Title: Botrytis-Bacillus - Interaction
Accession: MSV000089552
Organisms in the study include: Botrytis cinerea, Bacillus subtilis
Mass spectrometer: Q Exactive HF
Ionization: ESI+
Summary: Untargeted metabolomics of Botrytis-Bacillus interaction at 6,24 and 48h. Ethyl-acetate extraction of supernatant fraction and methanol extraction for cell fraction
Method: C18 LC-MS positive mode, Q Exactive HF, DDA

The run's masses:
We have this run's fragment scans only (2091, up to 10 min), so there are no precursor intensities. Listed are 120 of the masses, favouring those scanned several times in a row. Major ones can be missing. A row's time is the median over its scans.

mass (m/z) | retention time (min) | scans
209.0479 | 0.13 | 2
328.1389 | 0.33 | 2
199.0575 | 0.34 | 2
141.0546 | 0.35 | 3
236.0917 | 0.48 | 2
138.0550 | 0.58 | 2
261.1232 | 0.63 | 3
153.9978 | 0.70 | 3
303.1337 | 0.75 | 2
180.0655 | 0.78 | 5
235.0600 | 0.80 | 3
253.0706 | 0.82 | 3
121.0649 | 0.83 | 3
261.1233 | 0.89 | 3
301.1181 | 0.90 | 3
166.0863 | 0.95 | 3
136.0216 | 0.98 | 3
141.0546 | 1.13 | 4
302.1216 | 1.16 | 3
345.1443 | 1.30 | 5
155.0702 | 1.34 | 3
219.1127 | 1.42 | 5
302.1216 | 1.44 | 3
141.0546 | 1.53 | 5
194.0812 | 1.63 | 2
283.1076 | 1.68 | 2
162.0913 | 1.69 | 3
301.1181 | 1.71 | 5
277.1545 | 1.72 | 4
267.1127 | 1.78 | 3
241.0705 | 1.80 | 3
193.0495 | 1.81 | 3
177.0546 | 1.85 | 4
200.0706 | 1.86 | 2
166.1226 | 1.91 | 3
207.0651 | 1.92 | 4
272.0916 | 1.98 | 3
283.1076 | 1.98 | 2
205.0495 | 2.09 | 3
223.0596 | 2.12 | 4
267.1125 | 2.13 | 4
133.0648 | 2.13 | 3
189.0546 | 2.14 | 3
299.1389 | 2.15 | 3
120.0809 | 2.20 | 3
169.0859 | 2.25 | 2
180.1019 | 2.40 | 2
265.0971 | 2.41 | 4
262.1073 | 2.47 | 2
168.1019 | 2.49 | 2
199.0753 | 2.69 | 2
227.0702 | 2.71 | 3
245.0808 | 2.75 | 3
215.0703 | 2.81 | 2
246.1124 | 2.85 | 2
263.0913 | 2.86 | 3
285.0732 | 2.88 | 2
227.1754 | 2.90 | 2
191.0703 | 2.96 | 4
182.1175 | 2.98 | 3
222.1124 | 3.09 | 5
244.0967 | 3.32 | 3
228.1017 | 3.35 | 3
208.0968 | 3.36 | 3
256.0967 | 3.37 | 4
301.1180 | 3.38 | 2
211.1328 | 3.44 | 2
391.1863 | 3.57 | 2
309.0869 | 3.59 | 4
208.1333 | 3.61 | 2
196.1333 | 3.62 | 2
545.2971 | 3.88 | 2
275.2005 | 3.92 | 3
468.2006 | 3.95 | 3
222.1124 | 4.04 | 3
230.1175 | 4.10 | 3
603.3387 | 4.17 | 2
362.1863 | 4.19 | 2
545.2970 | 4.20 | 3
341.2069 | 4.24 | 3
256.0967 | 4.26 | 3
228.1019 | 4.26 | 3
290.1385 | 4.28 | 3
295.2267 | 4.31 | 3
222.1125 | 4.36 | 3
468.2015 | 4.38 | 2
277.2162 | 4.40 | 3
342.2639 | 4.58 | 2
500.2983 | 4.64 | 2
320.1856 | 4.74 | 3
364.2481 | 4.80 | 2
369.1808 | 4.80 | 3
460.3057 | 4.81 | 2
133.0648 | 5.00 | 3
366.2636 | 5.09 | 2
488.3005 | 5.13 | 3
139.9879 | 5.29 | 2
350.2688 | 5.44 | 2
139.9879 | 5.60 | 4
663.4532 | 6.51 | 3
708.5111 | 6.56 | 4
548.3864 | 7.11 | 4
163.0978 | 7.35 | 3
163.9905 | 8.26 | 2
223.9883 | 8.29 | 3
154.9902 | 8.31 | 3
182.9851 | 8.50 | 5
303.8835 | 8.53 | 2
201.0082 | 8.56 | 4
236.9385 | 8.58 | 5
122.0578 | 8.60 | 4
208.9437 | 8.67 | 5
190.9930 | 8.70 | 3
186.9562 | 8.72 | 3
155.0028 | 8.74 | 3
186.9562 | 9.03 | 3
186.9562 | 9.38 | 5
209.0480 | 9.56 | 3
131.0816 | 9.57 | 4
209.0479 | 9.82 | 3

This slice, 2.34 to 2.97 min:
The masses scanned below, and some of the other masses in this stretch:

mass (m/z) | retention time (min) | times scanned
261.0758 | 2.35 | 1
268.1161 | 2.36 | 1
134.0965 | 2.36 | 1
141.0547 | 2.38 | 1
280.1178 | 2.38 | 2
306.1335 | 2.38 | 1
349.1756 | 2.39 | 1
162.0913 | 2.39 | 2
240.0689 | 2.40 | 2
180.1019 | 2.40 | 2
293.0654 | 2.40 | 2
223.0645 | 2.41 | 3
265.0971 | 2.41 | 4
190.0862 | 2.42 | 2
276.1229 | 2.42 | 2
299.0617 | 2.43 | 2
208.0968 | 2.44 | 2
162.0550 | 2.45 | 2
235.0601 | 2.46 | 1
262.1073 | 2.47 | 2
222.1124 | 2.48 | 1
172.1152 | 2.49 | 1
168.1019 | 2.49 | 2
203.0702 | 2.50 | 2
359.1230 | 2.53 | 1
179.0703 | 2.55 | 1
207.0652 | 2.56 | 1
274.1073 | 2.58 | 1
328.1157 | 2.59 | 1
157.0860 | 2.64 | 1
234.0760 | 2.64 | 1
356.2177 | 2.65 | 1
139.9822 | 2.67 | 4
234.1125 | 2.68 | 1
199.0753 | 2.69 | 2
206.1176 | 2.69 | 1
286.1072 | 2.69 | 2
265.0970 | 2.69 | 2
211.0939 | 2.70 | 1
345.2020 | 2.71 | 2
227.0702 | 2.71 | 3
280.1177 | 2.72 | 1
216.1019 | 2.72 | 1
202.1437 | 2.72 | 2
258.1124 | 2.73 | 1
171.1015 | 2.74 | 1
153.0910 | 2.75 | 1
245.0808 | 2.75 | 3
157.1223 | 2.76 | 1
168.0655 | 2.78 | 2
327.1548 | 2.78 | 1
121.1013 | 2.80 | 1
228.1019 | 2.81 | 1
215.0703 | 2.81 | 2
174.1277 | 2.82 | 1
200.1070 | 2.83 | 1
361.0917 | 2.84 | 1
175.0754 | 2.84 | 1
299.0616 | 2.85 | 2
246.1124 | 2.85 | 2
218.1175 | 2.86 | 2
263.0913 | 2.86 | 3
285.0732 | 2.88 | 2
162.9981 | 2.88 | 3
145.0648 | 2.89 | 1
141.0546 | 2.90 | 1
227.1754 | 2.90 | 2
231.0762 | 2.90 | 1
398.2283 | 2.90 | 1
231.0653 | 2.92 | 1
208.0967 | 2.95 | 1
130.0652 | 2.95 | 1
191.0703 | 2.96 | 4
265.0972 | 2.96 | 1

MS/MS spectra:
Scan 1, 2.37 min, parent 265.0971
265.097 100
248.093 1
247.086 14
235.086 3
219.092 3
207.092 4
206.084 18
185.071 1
[M+H]+ of C16H12N2O2, probably Perlolyrine, OCc1ccc(-c2nccc3c2[nH]c2ccccc23)o1. Estimated probability 0.74.
Chance of each structure for C16H12N2O2 [M+H]+: Perlolyrine, OCc1ccc(-c2nccc3c2[nH]c2ccccc23)o1 (74%); none of these (26%)
Assigned peaks: 185.071 C11H9N2O+; 206.084 C14H10N2+•; 207.092 C14H11N2+; 219.092 C15H11N2+; 235.086 C15H11N2O+; 247.086 C16H11N2O+; 265.097 C16H13N2O2+ precursor

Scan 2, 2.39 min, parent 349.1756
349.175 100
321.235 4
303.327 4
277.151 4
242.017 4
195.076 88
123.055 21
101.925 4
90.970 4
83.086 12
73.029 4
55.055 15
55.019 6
Ion formula probably C18H25N2O5+. Estimated probability 0.83.
Assigned peaks: 55.019 C3H3O+; 55.055 C4H7+; 73.029 C3H5O2+; 83.086 C6H11+; 123.055 C6H7N2O+; 195.076 C9H11N2O3+; 349.175 C18H25N2O5+ precursor

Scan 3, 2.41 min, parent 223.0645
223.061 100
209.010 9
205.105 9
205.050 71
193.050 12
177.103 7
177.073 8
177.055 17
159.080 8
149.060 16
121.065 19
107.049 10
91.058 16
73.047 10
Low-mass fragments fit 159.080 C11H11O+, 121.065 C8H9O+, 107.049 C7H7O+.

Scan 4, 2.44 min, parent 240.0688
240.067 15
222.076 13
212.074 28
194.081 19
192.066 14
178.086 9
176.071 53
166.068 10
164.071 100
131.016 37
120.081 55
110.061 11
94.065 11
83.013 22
Ion formula probably C11H14NO3S+. Estimated probability 0.51.
Assigned peaks: 83.013 C4H3O2+; 94.065 C6H8N+; 110.061 C6H8NO+; 120.081 C8H10N+; 131.016 C5H7O2S+; 164.071 C9H10NO2+; 166.068 C9H12NS+; 176.071 C10H10NO2+; 178.086 C10H12NO2+; 192.066 C10H10NO3+; 194.081 C10H12NO3+; 212.074 C10H14NO2S+; 240.067 C11H14NO3S+ precursor

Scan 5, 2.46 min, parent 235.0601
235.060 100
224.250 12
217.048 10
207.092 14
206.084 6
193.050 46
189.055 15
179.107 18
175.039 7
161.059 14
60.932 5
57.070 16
C12H11O5+; most likely C12H10O5 as [M+H]+. No structure assigned. Estimated probability 0.75.
Assigned peaks: 161.059 C10H9O2+; 175.039 C10H7O3+; 189.055 C11H9O3+; 193.050 C10H9O4+; 235.060 C12H11O5+ precursor

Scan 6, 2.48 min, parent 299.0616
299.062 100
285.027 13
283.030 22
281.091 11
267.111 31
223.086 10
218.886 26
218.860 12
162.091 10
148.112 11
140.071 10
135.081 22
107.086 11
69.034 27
Low-mass fragments fit 69.034 C4H5O+.

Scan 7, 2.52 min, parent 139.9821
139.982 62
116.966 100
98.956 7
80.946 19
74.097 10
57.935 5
Reads as inorganic or metal-containing ion. Estimated probability 0.80.

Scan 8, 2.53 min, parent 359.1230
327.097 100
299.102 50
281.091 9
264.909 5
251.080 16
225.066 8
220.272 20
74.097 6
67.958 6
Mass differences fit CH4O to 327.097, C2H4O2 to 299.102. Low-mass fragments fit 74.097 C4H12N+.

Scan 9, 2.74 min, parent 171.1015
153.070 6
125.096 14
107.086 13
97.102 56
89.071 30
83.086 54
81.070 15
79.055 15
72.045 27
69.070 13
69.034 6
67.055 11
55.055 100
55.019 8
The ion is C9H15O3+. Estimated probability 1.00.
Assigned peaks: 55.019 C3H3O+; 55.055 C4H7+; 67.055 C5H7+; 69.034 C4H5O+; 69.070 C5H9+; 79.055 C6H7+; 81.070 C6H9+; 83.086 C6H11+; 97.102 C7H13+; 107.086 C8H11+; 125.096 C8H13O+

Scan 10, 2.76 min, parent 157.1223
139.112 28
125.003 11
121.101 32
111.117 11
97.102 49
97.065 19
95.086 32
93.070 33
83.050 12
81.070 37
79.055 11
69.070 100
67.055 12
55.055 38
[M+H]+ of C9H16O2; a weak lead is Delta-nonalactone, CCCCC1CCCC(=O)O1 or something close to it. Estimated probability 0.50. Class: Lactones.
Chance of each structure for C9H16O2 [M+H]+: Delta-nonalactone, CCCCC1CCCC(=O)O1 (28%); -Nonanolactone, CCCCCC1CCC(=O)O1 (14%); 3-Methyl-4-octanolide, CCCCC1OC(=O)CC1C (5%); 4-Hydroxynonenal, CCCCCC(O)C=CC=O (3%); none of these (50%)
Assigned peaks: 55.055 C4H7+; 67.055 C5H7+; 69.070 C5H9+; 79.055 C6H7+; 81.070 C6H9+; 83.050 C5H7O+; 93.070 C7H9+; 95.086 C7H11+; 97.065 C6H9O+; 97.102 C7H13+; 111.117 C8H15+; 121.101 C9H13+; 139.112 C9H15O+

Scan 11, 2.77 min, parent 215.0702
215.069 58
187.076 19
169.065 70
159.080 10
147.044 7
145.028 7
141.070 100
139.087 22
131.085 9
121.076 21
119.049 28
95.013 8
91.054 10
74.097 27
The ion is C13H11O3+. Estimated probability 1.00.
Assigned peaks: 91.054 C7H7+; 95.013 C5H3O2+; 119.049 C8H7O+; 131.085 C10H11+; 141.070 C11H9+; 147.044 C9H7O2+; 159.080 C11H11O+; 169.065 C12H9O+; 187.076 C12H11O2+; 215.069 C13H11O3+ precursor

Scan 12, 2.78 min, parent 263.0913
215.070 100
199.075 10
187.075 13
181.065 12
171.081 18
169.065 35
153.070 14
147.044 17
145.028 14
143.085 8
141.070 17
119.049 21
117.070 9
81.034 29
C14H15O5+; most likely C14H14O5 as [M+H]+. No structure assigned. Estimated probability 0.91.
Assigned peaks: 81.034 C5H5O+; 117.070 C9H9+; 119.049 C8H7O+; 141.070 C11H9+; 143.085 C11H11+; 145.028 C9H5O2+; 147.044 C9H7O2+; 153.070 C12H9+; 169.065 C12H9O+; 171.081 C12H11O+; 181.065 C13H9O+; 187.075 C12H11O2+; 199.075 C13H11O2+; 215.070 C13H11O3+

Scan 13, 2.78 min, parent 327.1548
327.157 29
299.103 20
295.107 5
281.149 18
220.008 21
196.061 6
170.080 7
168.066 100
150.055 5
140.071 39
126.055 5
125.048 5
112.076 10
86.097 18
C15H23N2O6+; most likely C15H22N2O6 as [M+H]+. No structure assigned. Estimated probability 0.96.
Assigned peaks: 86.097 C5H12N+; 112.076 C6H10NO+; 126.055 C6H8NO2+; 140.071 C7H10NO2+; 150.055 C8H8NO2+; 168.066 C8H10NO3+; 196.061 C9H10NO4+; 281.149 C14H21N2O4+; 327.157 C15H23N2O6+ precursor

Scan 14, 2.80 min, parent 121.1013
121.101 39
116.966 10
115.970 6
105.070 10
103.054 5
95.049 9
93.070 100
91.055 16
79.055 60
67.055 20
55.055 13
Comes out with scan 10, and together they fit one molecule, C9H16O2, as [M+H]+ there and [M+H-2H2O]+ here. That would make the ion C9H13+.
Assigned peaks: 55.055 C4H7+; 67.055 C5H7+; 79.055 C6H7+; 91.055 C7H7+; 93.070 C7H9+; 105.070 C8H9+; 121.101 C9H13+ precursor

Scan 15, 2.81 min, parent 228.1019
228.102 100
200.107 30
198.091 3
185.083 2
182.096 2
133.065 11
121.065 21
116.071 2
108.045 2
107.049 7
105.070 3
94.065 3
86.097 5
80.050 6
The ion is C14H14NO2+. Estimated probability 0.99.
Assigned peaks: 80.050 C5H6N+; 94.065 C6H8N+; 105.070 C8H9+; 107.049 C7H7O+; 108.045 C6H6NO+; 121.065 C8H9O+; 133.065 C9H9O+; 182.096 C13H12N+; 198.091 C13H12NO+; 200.107 C13H14NO+; 228.102 C14H14NO2+ precursor

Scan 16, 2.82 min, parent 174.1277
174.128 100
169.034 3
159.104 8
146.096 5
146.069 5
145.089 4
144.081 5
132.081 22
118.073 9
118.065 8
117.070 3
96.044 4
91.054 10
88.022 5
C12H16N+; most likely C12H15N as [M+H]+. No structure assigned. Estimated probability 0.94.
Chance of each structure for C12H15N [M+H]+: 2,2,4-Trimethyl-1,2-dihydroquinoline, CC1=CC(C)(C)Nc2ccccc21 (29%); Argimycin PVI, CC=CC=C1C=CC2=NCCCC12 (5%); none of these (66%)
Assigned peaks: 91.054 C7H7+; 117.070 C9H9+; 118.065 C8H8N+; 132.081 C9H10N+; 144.081 C10H10N+; 145.089 C10H11N+•; 146.096 C10H12N+; 159.104 C11H13N+•; 174.128 C12H16N+ precursor

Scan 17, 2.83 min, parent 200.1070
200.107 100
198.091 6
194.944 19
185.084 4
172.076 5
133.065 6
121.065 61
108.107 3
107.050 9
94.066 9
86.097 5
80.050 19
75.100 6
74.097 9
The ion is C13H14NO+. Estimated probability 0.98.
Chance of each structure for C13H13NO [M]+: 4-(2-pyridin-1-ium-1-ylethyl)phenolate, [O-]c1ccc(CC[n+]2ccccc2)cc1 (24%); none of these (76%)
Assigned peaks: 80.050 C5H6N+; 94.066 C6H8N+; 107.050 C7H7O+; 121.065 C8H9O+; 133.065 C9H9O+; 172.076 C11H10NO+; 200.107 C13H14NO+ precursor

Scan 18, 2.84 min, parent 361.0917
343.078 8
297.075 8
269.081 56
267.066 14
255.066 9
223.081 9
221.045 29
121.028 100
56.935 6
C18H17O8+; most likely C18H16O8 as [M+H]+. No structure assigned. Estimated probability 0.84.
Assigned peaks: 121.028 C7H5O2+; 221.045 C11H9O5+; 255.066 C15H11O4+; 267.066 C16H11O4+; 269.081 C16H13O4+

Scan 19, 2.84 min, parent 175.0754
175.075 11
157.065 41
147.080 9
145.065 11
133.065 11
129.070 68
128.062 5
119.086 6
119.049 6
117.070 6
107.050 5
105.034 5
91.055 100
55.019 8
The ion is C11H11O2+. Estimated probability 0.99.
Assigned peaks: 55.019 C3H3O+; 91.055 C7H7+; 105.034 C7H5O+; 107.050 C7H7O+; 117.070 C9H9+; 119.049 C8H7O+; 119.086 C9H11+; 129.070 C10H9+; 133.065 C9H9O+; 145.065 C10H9O+; 147.080 C10H11O+; 157.065 C11H9O+; 175.075 C11H11O2+ precursor

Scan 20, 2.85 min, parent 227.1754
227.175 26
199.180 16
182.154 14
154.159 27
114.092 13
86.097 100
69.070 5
The ion is C12H23N2O2+. Estimated probability 1.00.
Assigned peaks: 69.070 C5H9+; 86.097 C5H12N+; 114.092 C6H12NO+; 154.159 C10H20N+; 182.154 C11H20NO+; 199.180 C11H23N2O+; 227.175 C12H23N2O2+ precursor

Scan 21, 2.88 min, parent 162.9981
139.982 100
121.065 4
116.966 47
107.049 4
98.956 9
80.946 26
Reads as inorganic or metal-containing ion. Estimated probability 0.80.

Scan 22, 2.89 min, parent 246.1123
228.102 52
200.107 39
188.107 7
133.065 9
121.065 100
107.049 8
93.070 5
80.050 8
The ion is C14H16NO3+. Estimated probability 1.00.
Assigned peaks: 80.050 C5H6N+; 93.070 C7H9+; 107.049 C7H7O+; 121.065 C8H9O+; 133.065 C9H9O+; 188.107 C12H14NO+; 200.107 C13H14NO+; 228.102 C14H14NO2+

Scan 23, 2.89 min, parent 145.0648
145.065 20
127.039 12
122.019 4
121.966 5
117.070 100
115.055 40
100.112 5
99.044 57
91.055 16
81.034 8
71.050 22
The ion is C10H9O+. Estimated probability 1.00.
Assigned peaks: 81.034 C5H5O+; 91.055 C7H7+; 115.055 C9H7+; 117.070 C9H9+; 145.065 C10H9O+ precursor

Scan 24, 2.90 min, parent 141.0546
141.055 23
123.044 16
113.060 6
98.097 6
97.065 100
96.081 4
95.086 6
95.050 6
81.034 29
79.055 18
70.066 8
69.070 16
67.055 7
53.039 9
[M+H]+ of C7H8O3; best candidate, uncertain: 2,5-dimethylfuran-3-carboxylic acid, Cc1cc(C(=O)O)c(C)o1. Estimated probability 0.53.
Chance of each structure for C7H8O3 [M+H]+: 2,5-dimethylfuran-3-carboxylic acid, Cc1cc(C(=O)O)c(C)o1 (53%); 1-(2-hydroxy-5-methylfuran-3-yl)ethanone, CC(=O)c1cc(C)oc1O (6%); none of these (41%)
Assigned peaks: 53.039 C4H5+; 67.055 C5H7+; 69.070 C5H9+; 79.055 C6H7+; 81.034 C5H5O+; 95.050 C6H7O+; 97.065 C6H9O+; 113.060 C6H9O2+; 123.044 C7H7O2+; 141.055 C7H9O3+ precursor

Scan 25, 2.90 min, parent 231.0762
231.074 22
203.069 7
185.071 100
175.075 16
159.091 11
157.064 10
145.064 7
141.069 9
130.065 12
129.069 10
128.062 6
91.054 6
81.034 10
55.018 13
The ion is C12H11N2O3+. Estimated probability 0.98.
Assigned peaks: 55.018 C3H3O+; 81.034 C5H5O+; 91.054 C7H7+; 129.069 C10H9+; 130.065 C9H8N+; 141.069 C11H9+; 157.064 C11H9O+; 159.091 C10H11N2+; 175.075 C11H11O2+; 185.071 C11H9N2O+

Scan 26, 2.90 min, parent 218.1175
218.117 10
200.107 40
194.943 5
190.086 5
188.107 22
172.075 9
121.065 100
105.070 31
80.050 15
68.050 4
C13H16NO2+; most likely C13H15NO2 as [M+H]+. No structure assigned. Estimated probability 0.87.
Chance of each structure for C13H15NO2 [M+H]+: OCc1cccn1CCc1ccc(O)cc1 (in silico) (14%); [4-[[3-(hydroxymethyl)pyrrol-1-yl]methyl]phenyl]methanol, OCc1ccc(Cn2ccc(CO)c2)cc1 (5%); none of these (81%)
Assigned peaks: 68.050 C4H6N+; 80.050 C5H6N+; 105.070 C8H9+; 121.065 C8H9O+; 172.075 C11H10NO+; 188.107 C12H14NO+; 190.086 C11H12NO2+; 200.107 C13H14NO+; 218.117 C13H16NO2+ precursor

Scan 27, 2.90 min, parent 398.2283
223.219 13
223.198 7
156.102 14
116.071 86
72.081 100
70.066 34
C19H32N3O6+; most likely C19H31N3O6 as [M+H]+. No structure assigned. Estimated probability 0.98. Class: Carboxylic acids and derivatives.
Assigned peaks: 70.066 C4H8N+; 72.081 C4H10N+; 116.071 C5H10NO2+; 156.102 C8H14NO2+

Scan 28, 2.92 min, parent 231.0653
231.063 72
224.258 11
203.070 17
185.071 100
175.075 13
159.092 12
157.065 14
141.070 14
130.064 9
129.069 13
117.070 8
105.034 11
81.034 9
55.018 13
Mass differences fit CO to 203.070, C2H2O3 to 157.065. Low-mass fragments fit 157.065 C11H9O+, 141.070 C11H9+, 117.070 C9H9+, 81.034 C5H5O+.

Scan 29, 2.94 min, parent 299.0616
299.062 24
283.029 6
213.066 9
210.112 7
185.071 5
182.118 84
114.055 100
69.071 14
Ion formula probably C12H16N2O3PS+. A better scan would help confirm this.

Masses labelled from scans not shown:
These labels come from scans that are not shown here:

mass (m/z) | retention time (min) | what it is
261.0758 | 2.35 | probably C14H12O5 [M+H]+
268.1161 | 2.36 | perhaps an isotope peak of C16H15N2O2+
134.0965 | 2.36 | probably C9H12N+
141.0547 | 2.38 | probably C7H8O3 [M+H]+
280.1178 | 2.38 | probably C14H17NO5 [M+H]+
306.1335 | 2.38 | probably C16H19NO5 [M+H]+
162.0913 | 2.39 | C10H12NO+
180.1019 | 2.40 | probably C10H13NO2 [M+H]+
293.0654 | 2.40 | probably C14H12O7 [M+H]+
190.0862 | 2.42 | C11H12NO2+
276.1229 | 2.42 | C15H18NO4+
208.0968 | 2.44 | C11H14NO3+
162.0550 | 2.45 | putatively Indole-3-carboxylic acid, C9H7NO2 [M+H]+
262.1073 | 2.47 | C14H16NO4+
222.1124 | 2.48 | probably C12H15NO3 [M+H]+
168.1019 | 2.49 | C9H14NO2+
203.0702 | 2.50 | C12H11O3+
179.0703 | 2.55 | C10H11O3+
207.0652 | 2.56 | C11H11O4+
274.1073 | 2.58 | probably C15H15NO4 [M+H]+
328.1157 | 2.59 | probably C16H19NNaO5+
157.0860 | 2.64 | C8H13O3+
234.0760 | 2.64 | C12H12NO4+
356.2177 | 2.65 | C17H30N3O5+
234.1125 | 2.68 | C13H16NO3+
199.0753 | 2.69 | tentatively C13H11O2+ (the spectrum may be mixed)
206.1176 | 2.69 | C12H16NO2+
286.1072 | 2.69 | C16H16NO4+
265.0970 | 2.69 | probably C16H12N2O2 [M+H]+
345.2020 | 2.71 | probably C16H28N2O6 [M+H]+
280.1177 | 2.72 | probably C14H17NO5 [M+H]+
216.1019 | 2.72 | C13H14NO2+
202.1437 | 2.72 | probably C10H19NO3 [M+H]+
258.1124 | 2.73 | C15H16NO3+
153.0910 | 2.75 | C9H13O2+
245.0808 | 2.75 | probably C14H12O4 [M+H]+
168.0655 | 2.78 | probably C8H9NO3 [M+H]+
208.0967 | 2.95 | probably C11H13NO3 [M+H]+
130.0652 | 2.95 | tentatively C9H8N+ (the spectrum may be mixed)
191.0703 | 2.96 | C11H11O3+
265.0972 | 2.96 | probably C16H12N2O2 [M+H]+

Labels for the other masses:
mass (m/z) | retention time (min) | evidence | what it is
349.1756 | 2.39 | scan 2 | tentatively C18H25N2O5+
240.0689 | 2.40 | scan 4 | tentatively C11H14NO3S+
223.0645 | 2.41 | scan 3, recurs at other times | not assigned (perhaps background, or a peak's tail)
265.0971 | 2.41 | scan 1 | likely Perlolyrine, C16H12N2O2 [M+H]+
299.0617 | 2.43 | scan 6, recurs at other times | not assigned (perhaps background, or a peak's tail)
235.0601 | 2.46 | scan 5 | probably C12H10O5 [M+H]+
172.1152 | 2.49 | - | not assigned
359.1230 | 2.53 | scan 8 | not assigned
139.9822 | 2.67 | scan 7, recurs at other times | probably an inorganic or metal-containing ion (perhaps background, or a peak's tail)
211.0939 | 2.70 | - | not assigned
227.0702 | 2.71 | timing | probably [M+H-H2O]+ of the molecule that gives 245.0808 (C14H12O4)
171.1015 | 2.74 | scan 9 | C9H15O3+
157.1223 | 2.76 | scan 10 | tentatively Delta-nonalactone or an isomer, C9H16O2 [M+H]+
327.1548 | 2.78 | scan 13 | probably C15H22N2O6 [M+H]+
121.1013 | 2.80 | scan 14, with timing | probably [M+H-2H2O]+ of the molecule that gives 157.1223 (tentatively Delta-nonalactone or an isomer)
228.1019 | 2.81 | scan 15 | C14H14NO2+
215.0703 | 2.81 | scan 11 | C13H11O3+
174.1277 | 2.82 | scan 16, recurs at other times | probably C12H15N [M+H]+ (perhaps background, or a peak's tail)
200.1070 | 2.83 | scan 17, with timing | probably [M+H-H2O]+ of the molecule that gives 218.1175 (C13H15NO2)
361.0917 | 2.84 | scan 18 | probably C18H16O8 [M+H]+
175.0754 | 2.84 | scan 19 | C11H11O2+
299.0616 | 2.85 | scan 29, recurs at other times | tentatively C12H16N2O3PS+ (perhaps background, or a peak's tail)
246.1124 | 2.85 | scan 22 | C14H16NO3+
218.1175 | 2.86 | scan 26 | probably C13H15NO2 [M+H]+
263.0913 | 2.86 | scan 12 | probably C14H14O5 [M+H]+
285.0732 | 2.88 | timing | probably [M+Na]+ of the molecule that gives 263.0913 (C14H14O5)
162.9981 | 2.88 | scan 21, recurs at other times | probably an inorganic or metal-containing ion (perhaps background, or a peak's tail)
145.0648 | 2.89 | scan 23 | C10H9O+
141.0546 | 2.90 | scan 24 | tentatively 2,5-dimethylfuran-3-carboxylic acid, C7H8O3 [M+H]+
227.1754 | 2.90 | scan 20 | C12H23N2O2+
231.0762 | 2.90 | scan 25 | C12H11N2O3+
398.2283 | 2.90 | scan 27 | probably C19H31N3O6 [M+H]+
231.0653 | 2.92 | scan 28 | not assigned

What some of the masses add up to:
- At 2.75 min, 2 masses probably come from one molecule, C14H12O4: 245.0808 [M+H]+ and 227.0702 [M+H-H2O]+.
- At 2.76 min, 2 masses probably come from one molecule, tentatively Delta-nonalactone or an isomer (C9H16O2): 157.1223 [M+H]+ and 121.1013 [M+H-2H2O]+.
- At 2.86 min, 2 masses probably come from one molecule, C13H15NO2: 218.1175 [M+H]+ and 200.1070 [M+H-H2O]+.
- At 2.86 min, 2 masses probably come from one molecule, C14H14O5: 263.0913 [M+H]+ and 285.0732 [M+Na]+.